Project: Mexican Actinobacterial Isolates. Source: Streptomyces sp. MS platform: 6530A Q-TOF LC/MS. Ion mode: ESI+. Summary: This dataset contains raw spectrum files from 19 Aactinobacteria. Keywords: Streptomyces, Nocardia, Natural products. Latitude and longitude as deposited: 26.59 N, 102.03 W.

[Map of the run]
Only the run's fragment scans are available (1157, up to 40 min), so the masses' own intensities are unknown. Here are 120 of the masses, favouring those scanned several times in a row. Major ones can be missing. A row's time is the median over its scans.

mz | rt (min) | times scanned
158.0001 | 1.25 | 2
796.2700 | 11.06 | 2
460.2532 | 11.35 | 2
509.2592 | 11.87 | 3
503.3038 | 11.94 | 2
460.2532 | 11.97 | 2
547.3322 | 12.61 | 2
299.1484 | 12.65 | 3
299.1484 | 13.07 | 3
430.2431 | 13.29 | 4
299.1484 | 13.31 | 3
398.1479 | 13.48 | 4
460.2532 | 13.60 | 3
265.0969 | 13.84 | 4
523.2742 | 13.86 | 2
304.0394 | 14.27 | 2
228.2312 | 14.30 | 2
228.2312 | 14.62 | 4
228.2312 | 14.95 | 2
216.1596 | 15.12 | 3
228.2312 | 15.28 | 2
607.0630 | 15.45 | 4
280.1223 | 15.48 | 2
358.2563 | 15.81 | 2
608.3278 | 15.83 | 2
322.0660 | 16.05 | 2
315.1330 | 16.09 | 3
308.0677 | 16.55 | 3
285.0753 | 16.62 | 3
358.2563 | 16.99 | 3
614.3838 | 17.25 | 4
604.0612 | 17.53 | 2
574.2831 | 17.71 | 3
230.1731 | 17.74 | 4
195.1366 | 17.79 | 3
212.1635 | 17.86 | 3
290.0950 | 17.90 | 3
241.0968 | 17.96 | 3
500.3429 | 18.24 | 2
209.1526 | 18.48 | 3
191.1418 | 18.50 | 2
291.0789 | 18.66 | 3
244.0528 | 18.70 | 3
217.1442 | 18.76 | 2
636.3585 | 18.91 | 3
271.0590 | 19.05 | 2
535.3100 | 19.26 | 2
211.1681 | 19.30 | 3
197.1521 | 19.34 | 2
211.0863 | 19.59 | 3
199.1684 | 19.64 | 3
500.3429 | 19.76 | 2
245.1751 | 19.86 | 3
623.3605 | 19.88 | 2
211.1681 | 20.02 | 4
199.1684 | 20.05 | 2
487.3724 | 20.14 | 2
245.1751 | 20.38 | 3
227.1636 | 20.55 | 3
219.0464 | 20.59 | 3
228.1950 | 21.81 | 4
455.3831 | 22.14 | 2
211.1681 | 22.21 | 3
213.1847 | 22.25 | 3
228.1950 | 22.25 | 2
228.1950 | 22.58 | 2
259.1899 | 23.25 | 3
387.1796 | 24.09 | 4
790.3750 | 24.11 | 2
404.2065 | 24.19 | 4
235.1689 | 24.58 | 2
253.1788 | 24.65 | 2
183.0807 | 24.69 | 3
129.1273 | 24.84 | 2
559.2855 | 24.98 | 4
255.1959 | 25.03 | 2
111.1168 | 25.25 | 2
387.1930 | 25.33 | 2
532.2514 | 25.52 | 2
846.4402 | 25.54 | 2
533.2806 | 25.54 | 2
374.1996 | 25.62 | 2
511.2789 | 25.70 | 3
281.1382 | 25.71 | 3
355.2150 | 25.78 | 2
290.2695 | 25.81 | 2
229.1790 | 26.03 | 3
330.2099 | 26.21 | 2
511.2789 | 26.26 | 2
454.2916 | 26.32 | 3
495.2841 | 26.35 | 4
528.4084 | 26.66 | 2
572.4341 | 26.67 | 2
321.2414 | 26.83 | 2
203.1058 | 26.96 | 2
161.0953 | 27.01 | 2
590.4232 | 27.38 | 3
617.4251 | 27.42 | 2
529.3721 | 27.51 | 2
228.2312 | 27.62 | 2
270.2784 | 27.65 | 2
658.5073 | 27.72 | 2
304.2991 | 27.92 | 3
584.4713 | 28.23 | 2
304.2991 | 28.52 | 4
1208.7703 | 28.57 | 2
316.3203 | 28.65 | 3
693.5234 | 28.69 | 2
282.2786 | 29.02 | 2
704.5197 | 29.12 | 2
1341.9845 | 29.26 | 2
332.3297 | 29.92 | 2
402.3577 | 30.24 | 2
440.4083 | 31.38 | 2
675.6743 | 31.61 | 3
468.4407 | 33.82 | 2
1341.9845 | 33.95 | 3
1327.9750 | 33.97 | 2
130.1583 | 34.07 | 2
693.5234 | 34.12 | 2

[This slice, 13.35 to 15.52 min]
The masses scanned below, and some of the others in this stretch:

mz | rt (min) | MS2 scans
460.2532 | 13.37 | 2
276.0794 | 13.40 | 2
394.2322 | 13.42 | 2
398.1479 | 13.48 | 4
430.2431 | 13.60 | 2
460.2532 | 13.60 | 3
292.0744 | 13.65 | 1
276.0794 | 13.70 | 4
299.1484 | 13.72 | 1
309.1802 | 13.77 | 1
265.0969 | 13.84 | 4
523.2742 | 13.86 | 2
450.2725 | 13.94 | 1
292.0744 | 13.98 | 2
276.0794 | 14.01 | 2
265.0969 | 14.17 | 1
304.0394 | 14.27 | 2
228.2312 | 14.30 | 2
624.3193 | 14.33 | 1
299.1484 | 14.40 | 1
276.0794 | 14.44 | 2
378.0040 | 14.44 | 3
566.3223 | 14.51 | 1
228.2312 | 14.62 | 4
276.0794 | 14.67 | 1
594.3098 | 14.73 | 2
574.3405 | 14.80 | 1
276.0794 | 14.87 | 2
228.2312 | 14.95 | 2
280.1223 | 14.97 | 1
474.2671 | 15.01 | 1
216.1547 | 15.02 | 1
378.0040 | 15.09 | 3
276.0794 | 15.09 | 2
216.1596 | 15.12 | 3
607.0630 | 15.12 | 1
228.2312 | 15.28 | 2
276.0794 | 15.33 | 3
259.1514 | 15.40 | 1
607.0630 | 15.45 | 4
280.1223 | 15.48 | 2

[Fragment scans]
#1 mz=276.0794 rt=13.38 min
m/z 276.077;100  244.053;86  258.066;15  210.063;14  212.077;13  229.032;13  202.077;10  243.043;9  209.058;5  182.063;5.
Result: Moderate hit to Collismycin A, c1cccc(-c2cc(OC)c(SC)c(C=NO)n2)n1; C13H13N3O2S as [M+H]+. The formula is firmer than the structure.
Assigned peaks: 276.077 precursor; 244.053 C12H10N3OS+ (CH4O lost); 210.063 C12H8N3O+

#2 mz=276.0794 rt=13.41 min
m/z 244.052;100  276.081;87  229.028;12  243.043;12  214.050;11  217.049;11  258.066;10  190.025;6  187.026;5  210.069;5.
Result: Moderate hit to Collismycin A, COc1cc(-c2ccccn2)nc(C=NO)c1SC; C13H13N3O2S as [M+H]+. The formula is firmer than the structure.
Assigned peaks: 276.081 precursor; 244.052 C12H10N3OS+ (CH4O lost); 210.069 C9H12N3OS+ (C4H2O lost)

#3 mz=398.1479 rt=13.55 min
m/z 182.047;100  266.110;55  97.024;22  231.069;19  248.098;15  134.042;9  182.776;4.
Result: Tentatively 2-Methylthioribosyl-trans-zeatin, CSc1nc(NCC=C(C)CO)c2ncn(C3OC(CO)C(O)C3O)c2n1 (C16H23N5O5S, [M+H]+). Estimated probability 0.68.
Assigned peaks: 266.110 C12H16N3O4+ (C4H8N2OS lost)
Structure candidates for C16H23N5O5S [M+H]+, most likely first: 2-Methylthioribosyl-trans-zeatin, CSc1nc(NCC=C(C)CO)c2ncn(C3OC(CO)C(O)C3O)c2n1: 0.68; none of these: 0.32

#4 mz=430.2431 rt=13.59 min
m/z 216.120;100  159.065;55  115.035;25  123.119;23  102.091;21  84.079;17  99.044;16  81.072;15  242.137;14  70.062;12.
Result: Ion formula C21H36NO8+; adduct and structure open.

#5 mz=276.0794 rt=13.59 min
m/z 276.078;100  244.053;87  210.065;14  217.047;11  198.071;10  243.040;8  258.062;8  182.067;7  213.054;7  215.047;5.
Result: Tentative: Collismycin A (C13H13N3O2S, [M+H]+), COc1cc(-c2ccccn2)nc(C=NO)c1SC, or a close isomer.
Assigned peaks: 276.078 precursor; 244.053 C12H10N3OS+ (CH4O lost); 210.065 C12H8N3O+

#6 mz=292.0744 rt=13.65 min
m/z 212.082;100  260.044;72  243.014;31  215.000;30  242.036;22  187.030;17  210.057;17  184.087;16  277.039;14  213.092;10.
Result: Tentatively Pyrisulfoxin A, COc1cc(-c2ccccn2)nc(C=NO)c1[S+](C)[O-] (C13H13N3O3S, [M+H]+). A better scan would help confirm this. Estimated probability 0.59.
Assigned peaks: 242.036 C12H8N3OS+; 212.082 C12H10N3O+ (CH4O2S lost); 184.087 C11H10N3+ (C2H4O3S lost)
Structure candidates for C13H13N3O3S [M+H]+, most likely first: Pyrisulfoxin A, COc1cc(-c2ccccn2)nc(C=NO)c1[S+](C)[O-]: 0.59; COSc1c(OC)cc(-c2ccccn2)nc1C=NO: 0.04; none of these: 0.37

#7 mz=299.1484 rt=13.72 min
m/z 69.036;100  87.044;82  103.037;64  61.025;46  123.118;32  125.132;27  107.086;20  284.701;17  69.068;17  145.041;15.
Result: Losses from the precursor: C6H8O6 to 123.118. Small ions: 125.132 C9H17+, 123.118 C9H15+, 103.037 C4H7O3+, 87.044 C4H7O2+. No formula scored well. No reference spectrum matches.

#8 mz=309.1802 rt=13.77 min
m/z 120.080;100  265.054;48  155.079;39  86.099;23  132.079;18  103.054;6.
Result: Tentatively Bestatin, CC(C)CC(NC(=O)C(O)C(N)Cc1ccccc1)C(=O)O or a related isomer (C16H24N2O4, [M+H]+). Estimated probability 0.66.
Assigned peaks: 132.079 C9H10N+ (C7H15NO4 lost); 120.080 C8H10N+ (C8H15NO4 lost); 103.054 C8H7+
Structure candidates for C16H24N2O4 [M+H]+, most likely first: Bestatin, CC(C)CC(NC(=O)C(O)C(N)Cc1ccccc1)C(=O)O: 0.47; none of these: 0.53

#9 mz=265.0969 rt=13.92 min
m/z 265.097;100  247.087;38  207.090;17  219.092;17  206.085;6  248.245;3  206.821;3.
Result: Ion C16H13N2O2+, likely [M+H]+ of C16H12N2O2; structure open. Estimated probability 0.94.
Assigned peaks: 265.097 precursor; 247.087 C16H11N2O+ (H2O lost); 219.092 C15H11N2+ (CH2O2 lost); 207.090 C14H11N2+ (C2H2O2 lost)
Structure candidates for C16H12N2O2 [M+H]+, most likely first: [2-(9H-pyrido[3,4-b]indol-1-yl)furan-3-yl]methanol, OCc1ccoc1-c1nccc2c1[nH]c1ccccc12: 0.22; Perlolyrine, OCc1ccc(-c2nccc3c2[nH]c2ccccc23)o1: 0.17; OCc1ccc(-c2nccc3[nH]c4ccccc4c23)o1: 0.04; none of these: 0.57

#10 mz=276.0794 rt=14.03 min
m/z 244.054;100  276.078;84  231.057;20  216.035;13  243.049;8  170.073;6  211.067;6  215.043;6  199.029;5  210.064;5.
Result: [M+H]+ of C13H13N3O2S. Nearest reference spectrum Collismycin A, COc1cc(-c2ccccn2)nc(C=NO)c1SC; the fit is partial, so an isomer is as likely.
Assigned peaks: 276.078 precursor; 244.054 C12H10N3OS+ (CH4O lost); 231.057 C12H11N2OS+ (CH3NO lost); 210.064 C12H8N3O+

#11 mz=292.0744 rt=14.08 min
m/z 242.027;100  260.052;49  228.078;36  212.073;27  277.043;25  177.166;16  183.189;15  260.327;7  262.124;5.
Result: Ion formula C13H14N3O3S+; adduct and structure open. A better scan would help confirm this.

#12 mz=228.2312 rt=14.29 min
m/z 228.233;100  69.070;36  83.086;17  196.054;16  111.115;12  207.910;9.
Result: Ion formula C14H30NO+; adduct and structure open. Estimated probability 0.94.
Assigned peaks: 228.233 precursor; 83.086 C6H11+ (C8H19NO lost); 69.070 C5H9+ (C9H21NO lost)

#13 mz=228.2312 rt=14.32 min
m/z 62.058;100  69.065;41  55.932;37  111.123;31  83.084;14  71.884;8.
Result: Small ions: 83.084 C6H11+, 62.058 C2H8NO+. No formula scored well. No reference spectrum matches.

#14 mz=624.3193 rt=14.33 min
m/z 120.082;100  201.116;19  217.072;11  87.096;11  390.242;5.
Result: Formula candidates: C35H46NO9+, score 0.09. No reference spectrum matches.

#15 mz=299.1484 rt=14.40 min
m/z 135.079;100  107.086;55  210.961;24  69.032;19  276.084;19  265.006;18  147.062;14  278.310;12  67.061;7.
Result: Formula candidates: C15H23O6+, score 0.31. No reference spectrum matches.

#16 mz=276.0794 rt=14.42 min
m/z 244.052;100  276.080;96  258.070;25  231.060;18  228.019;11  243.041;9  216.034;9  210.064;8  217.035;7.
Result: Tentatively Collismycin A, COc1cc(-c2ccccn2)nc(C=NO)c1SC (C13H13N3O2S, [M+H]+). Estimated probability 0.69.
Assigned peaks: 276.080 precursor; 258.070 C13H12N3OS+ (H2O lost); 244.052 C12H10N3OS+ (CH4O lost); 231.060 C12H11N2OS+ (CH3NO lost); 210.064 C12H8N3O+
Structure candidates for C13H13N3O2S [M+H]+, most likely first: Collismycin A, COc1cc(-c2ccccn2)nc(C=NO)c1SC: 0.69; none of these: 0.31

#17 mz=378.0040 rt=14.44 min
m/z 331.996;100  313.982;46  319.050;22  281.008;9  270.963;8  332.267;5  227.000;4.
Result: Losses from the precursor: CH2O2 to 331.996. Formula candidates: C14H8N3O8S+, score 0.36. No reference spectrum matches.

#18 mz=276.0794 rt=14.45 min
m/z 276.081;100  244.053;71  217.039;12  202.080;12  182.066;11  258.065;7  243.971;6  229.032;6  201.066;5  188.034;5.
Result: Likely Collismycin A, COc1cc(-c2ccccn2)nc(C=NO)c1SC (C13H13N3O2S, [M+H]+). Estimated probability 0.87.
Assigned peaks: 276.081 precursor; 244.053 C12H10N3OS+ (CH4O lost); 201.066 C11H9N2O2+ (C2H5NS lost)
Structure candidates for C13H13N3O2S [M+H]+, most likely first: Collismycin A, COc1cc(-c2ccccn2)nc(C=NO)c1SC: 0.87; none of these: 0.13

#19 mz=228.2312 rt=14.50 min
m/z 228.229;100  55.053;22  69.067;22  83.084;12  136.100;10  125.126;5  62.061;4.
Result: Ion C14H30NO+, likely [M+H]+ of C14H29NO; structure open. Estimated probability 0.92.
Assigned peaks: 228.229 precursor; 83.084 C6H11+ (C8H19NO lost); 62.061 C2H8NO+ (C12H22 lost); 55.053 C4H7+ (C10H23NO lost)
Structure candidates for C14H29NO [M+H]+, most likely first: 2-(cyclododecylamino)ethanol, OCCNC1CCCCCCCCCCC1: 0.19; none of these: 0.81

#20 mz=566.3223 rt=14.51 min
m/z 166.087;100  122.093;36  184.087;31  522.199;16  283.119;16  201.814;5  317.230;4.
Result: Formula candidates: C28H50NNaO7P+, score 0.08. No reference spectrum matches.

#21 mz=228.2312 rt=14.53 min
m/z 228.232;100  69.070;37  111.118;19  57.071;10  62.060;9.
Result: Ion C14H30NO+, likely [M+H]+ of C14H29NO; structure open. Estimated probability 0.91.
Assigned peaks: 228.232 precursor; 111.118 C8H15+ (C6H15NO lost); 69.070 C5H9+ (C9H21NO lost); 62.060 C2H8NO+ (C12H22 lost); 57.071 C4H9+ (C10H21NO lost)
Structure candidates for C14H29NO [M+H]+, most likely first: Tetradecanamide, CCCCCCCCCCCCCC(N)=O: 0.26; none of these: 0.74

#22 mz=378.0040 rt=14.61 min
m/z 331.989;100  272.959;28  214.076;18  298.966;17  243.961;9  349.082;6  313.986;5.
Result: Formula candidates: C16H10Cl2N3O4+, score 0.11. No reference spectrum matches.

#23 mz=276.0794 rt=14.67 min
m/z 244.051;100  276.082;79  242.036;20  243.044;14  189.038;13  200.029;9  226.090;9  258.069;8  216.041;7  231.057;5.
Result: Level 3: C13H13N3O2S | [M+H]+ | Collismycin A or isomer | COc1cc(-c2ccccn2)nc(C=NO)c1SC.
Assigned peaks: 276.082 precursor; 258.069 C13H12N3OS+ (H2O lost); 244.051 C12H10N3OS+ (CH4O lost); 242.036 C12H8N3OS+; 231.057 C12H11N2OS+ (CH3NO lost)

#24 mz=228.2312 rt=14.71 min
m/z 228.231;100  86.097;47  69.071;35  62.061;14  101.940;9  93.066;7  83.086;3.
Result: Ion C14H30NO+, likely [M+H]+ of C14H29NO; structure open. A better scan would help confirm this. Estimated probability 0.86.
Assigned peaks: 228.231 precursor; 86.097 C5H12N+ (C9H18O lost); 83.086 C6H11+ (C8H19NO lost); 69.071 C5H9+ (C9H21NO lost); 62.061 C2H8NO+ (C12H22 lost)

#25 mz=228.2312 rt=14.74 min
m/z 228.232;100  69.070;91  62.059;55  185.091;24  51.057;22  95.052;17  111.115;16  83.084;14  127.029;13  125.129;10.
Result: Small ions: 83.084 C6H11+, 69.070 C5H9+, 62.059 C2H8NO+. Formula candidates: C14H30NO+, score 0.36. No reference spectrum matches.

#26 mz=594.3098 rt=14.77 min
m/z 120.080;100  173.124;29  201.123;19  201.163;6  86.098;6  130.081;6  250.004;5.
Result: Small ions: 86.098 C5H12N+. Formula candidates: C29H49NNaO8S+, score 0.15. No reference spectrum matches.

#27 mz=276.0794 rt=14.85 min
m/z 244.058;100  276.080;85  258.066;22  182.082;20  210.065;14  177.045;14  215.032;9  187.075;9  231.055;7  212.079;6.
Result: Best ion formula, uncertain: C13H14N3O2S+. A better scan would help confirm this.

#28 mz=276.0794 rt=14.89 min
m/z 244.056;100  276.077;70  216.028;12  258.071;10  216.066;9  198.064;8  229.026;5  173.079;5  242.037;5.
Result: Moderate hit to Collismycin A, COc1cc(-c2ccccn2)nc(C=NO)c1SC; C13H13N3O2S as [M+H]+. The formula is firmer than the structure.
Assigned peaks: 276.077 precursor; 258.071 C13H12N3OS+ (H2O lost); 244.056 C12H10N3OS+ (CH4O lost); 242.037 C12H8N3OS+; 198.064 C11H8N3O+ (C2H6OS lost)

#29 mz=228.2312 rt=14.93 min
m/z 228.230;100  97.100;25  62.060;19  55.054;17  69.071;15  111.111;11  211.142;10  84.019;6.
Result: Best ion formula, uncertain: C14H30NO+. Estimated probability 0.65.
Assigned peaks: 228.230 precursor; 97.100 C7H13+ (C7H17NO lost); 69.071 C5H9+ (C9H21NO lost); 62.060 C2H8NO+ (C12H22 lost); 55.054 C4H7+ (C10H23NO lost)

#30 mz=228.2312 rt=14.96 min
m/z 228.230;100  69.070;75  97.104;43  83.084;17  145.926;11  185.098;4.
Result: Ion formula C14H30NO+; adduct and structure open. Estimated probability 1.00.
Assigned peaks: 228.230 precursor; 83.084 C6H11+ (C8H19NO lost); 69.070 C5H9+ (C9H21NO lost)

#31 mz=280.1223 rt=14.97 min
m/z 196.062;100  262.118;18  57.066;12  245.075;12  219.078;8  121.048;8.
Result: Ion formula C12H18N5OS+; adduct and structure open. A better scan would help confirm this. Much of the strong signal is not assigned to this ion.

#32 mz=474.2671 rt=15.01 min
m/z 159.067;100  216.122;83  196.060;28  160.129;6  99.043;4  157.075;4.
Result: Formula candidates: C27H40NO4S+, score 0.26. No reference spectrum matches.

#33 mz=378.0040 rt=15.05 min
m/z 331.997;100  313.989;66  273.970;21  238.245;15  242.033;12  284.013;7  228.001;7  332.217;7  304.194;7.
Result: Losses from the precursor: CH2O2 to 331.997, CH2O2 + H2O to 313.989. Formula candidates: C14H8N3O8S+, score 0.44. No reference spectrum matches.

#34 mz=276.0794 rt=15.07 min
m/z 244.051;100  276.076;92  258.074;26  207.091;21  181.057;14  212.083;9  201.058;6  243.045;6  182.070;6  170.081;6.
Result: Tentative: Collismycin A (C13H13N3O2S, [M+H]+), COc1cc(-c2ccccn2)nc(C=NO)c1SC, or a close isomer.
Assigned peaks: 244.051 C12H10N3OS+ (CH4O lost); 182.070 C11H8N3+ (C2H6O2S lost)

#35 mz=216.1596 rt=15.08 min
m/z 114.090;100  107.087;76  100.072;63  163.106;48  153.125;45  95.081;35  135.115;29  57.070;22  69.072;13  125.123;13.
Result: Best ion formula, uncertain: C11H22NO3+. Estimated probability 0.84.
Assigned peaks: 135.115 C10H15+; 114.090 C6H12NO+ (C5H10O2 lost); 107.087 C8H11+; 57.070 C4H9+ (C7H13NO3 lost)

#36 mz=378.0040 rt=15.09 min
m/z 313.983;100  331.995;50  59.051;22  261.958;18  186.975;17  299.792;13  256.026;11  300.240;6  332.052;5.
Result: Losses from the precursor: CH2O2 to 331.995. Formula candidates: C14H8N3O8S+, score 0.37. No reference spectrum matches.

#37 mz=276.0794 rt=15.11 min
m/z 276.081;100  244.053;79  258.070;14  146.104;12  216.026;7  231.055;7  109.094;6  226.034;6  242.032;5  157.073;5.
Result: Tentative: Collismycin A (C13H13N3O2S, [M+H]+), COc1cc(-c2ccccn2)nc(C=NO)c1SC, or a close isomer.
Assigned peaks: 276.081 precursor; 258.070 C13H12N3OS+ (H2O lost); 244.053 C12H10N3OS+ (CH4O lost)

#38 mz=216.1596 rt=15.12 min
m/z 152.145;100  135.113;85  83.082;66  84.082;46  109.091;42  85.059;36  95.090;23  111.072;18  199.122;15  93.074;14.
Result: Best ion formula, uncertain: C11H22NO3+. Much of the strong signal is not assigned to this ion.

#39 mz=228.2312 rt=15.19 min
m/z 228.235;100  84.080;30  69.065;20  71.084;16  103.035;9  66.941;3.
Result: Small ions: 84.080 C5H10N+, 71.084 C5H11+. No formula scored well. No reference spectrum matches.

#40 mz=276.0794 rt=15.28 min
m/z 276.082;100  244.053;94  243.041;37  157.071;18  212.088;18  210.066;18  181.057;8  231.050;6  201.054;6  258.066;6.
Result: Likely Collismycin A, COc1cc(-c2ccccn2)nc(C=NO)c1SC (C13H13N3O2S, [M+H]+). Estimated probability 0.84.
Assigned peaks: 276.082 precursor; 258.066 C13H12N3OS+ (H2O lost); 244.053 C12H10N3OS+ (CH4O lost); 210.066 C12H8N3O+
Structure candidates for C13H13N3O2S [M+H]+, most likely first: Collismycin A, COc1cc(-c2ccccn2)nc(C=NO)c1SC: 0.84; none of these: 0.16

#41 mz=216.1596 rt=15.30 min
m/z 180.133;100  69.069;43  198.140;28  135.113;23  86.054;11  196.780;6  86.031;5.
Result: Best ion formula, uncertain: C11H22NO3+. Much of the strong signal is not assigned to this ion.

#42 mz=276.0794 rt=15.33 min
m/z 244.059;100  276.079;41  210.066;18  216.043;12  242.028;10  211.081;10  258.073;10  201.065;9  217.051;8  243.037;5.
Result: Best ion formula, uncertain: C13H14N3O2S+. A better scan would help confirm this. Much of the strong signal is not assigned to this ion.

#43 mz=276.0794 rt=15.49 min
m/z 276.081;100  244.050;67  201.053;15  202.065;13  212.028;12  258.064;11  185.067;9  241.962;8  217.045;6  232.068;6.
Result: Best ion formula, uncertain: C13H14N3O2S+.

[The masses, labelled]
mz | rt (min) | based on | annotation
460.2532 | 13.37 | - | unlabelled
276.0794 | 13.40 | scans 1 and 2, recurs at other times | tentatively Collismycin A or an isomer, C13H13N3O2S [M+H]+ (perhaps background, or a peak's tail)
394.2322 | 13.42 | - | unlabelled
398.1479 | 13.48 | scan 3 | tentatively 2-Methylthioribosyl-trans-zeatin, C16H23N5O5S [M+H]+
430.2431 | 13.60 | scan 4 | probably C21H36NO8+
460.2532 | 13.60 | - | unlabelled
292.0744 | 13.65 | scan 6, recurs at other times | tentatively Pyrisulfoxin A, C13H13N3O3S [M+H]+ (perhaps background, or a peak's tail)
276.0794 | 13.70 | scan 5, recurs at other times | tentatively Collismycin A or an isomer, C13H13N3O2S [M+H]+ (perhaps background, or a peak's tail)
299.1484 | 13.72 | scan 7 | unlabelled
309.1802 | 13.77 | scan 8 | tentatively Bestatin or an isomer, C16H24N2O4 [M+H]+
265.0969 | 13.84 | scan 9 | probably C16H12N2O2 [M+H]+
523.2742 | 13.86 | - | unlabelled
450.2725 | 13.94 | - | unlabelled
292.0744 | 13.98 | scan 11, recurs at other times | probably C13H14N3O3S+ (perhaps background, or a peak's tail)
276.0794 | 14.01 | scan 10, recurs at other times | tentatively Collismycin A or an isomer, C13H13N3O2S [M+H]+ (perhaps background, or a peak's tail)
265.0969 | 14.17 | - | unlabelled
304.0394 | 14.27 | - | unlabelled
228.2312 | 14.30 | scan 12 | C14H30NO+
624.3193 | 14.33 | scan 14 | unlabelled
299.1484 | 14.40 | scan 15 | unlabelled
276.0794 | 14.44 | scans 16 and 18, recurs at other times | likely Collismycin A, C13H13N3O2S [M+H]+ (perhaps background, or a peak's tail)
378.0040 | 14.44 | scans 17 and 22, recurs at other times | unlabelled (perhaps background, or a peak's tail)
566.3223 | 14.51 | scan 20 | unlabelled
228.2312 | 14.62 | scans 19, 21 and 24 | probably C14H29NO [M+H]+
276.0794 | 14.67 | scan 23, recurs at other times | tentatively Collismycin A or an isomer, C13H13N3O2S [M+H]+ (perhaps background, or a peak's tail)
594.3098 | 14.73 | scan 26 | unlabelled
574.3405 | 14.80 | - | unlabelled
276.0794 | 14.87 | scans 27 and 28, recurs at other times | tentatively Collismycin A or an isomer, C13H13N3O2S [M+H]+ (perhaps background, or a peak's tail)
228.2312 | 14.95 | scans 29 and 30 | tentatively C14H30NO+
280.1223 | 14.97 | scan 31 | probably C12H18N5OS+ (the spectrum may be mixed)
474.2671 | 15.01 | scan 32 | unlabelled
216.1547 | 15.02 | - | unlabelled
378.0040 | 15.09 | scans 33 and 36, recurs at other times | unlabelled (perhaps background, or a peak's tail)
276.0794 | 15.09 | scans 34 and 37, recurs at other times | tentatively Collismycin A or an isomer, C13H13N3O2S [M+H]+ (perhaps background, or a peak's tail)
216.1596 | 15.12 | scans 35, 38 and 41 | tentatively C11H22NO3+
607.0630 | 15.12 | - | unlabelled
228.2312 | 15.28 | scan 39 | unlabelled
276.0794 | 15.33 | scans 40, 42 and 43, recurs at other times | likely Collismycin A, C13H13N3O2S [M+H]+ (perhaps background, or a peak's tail)
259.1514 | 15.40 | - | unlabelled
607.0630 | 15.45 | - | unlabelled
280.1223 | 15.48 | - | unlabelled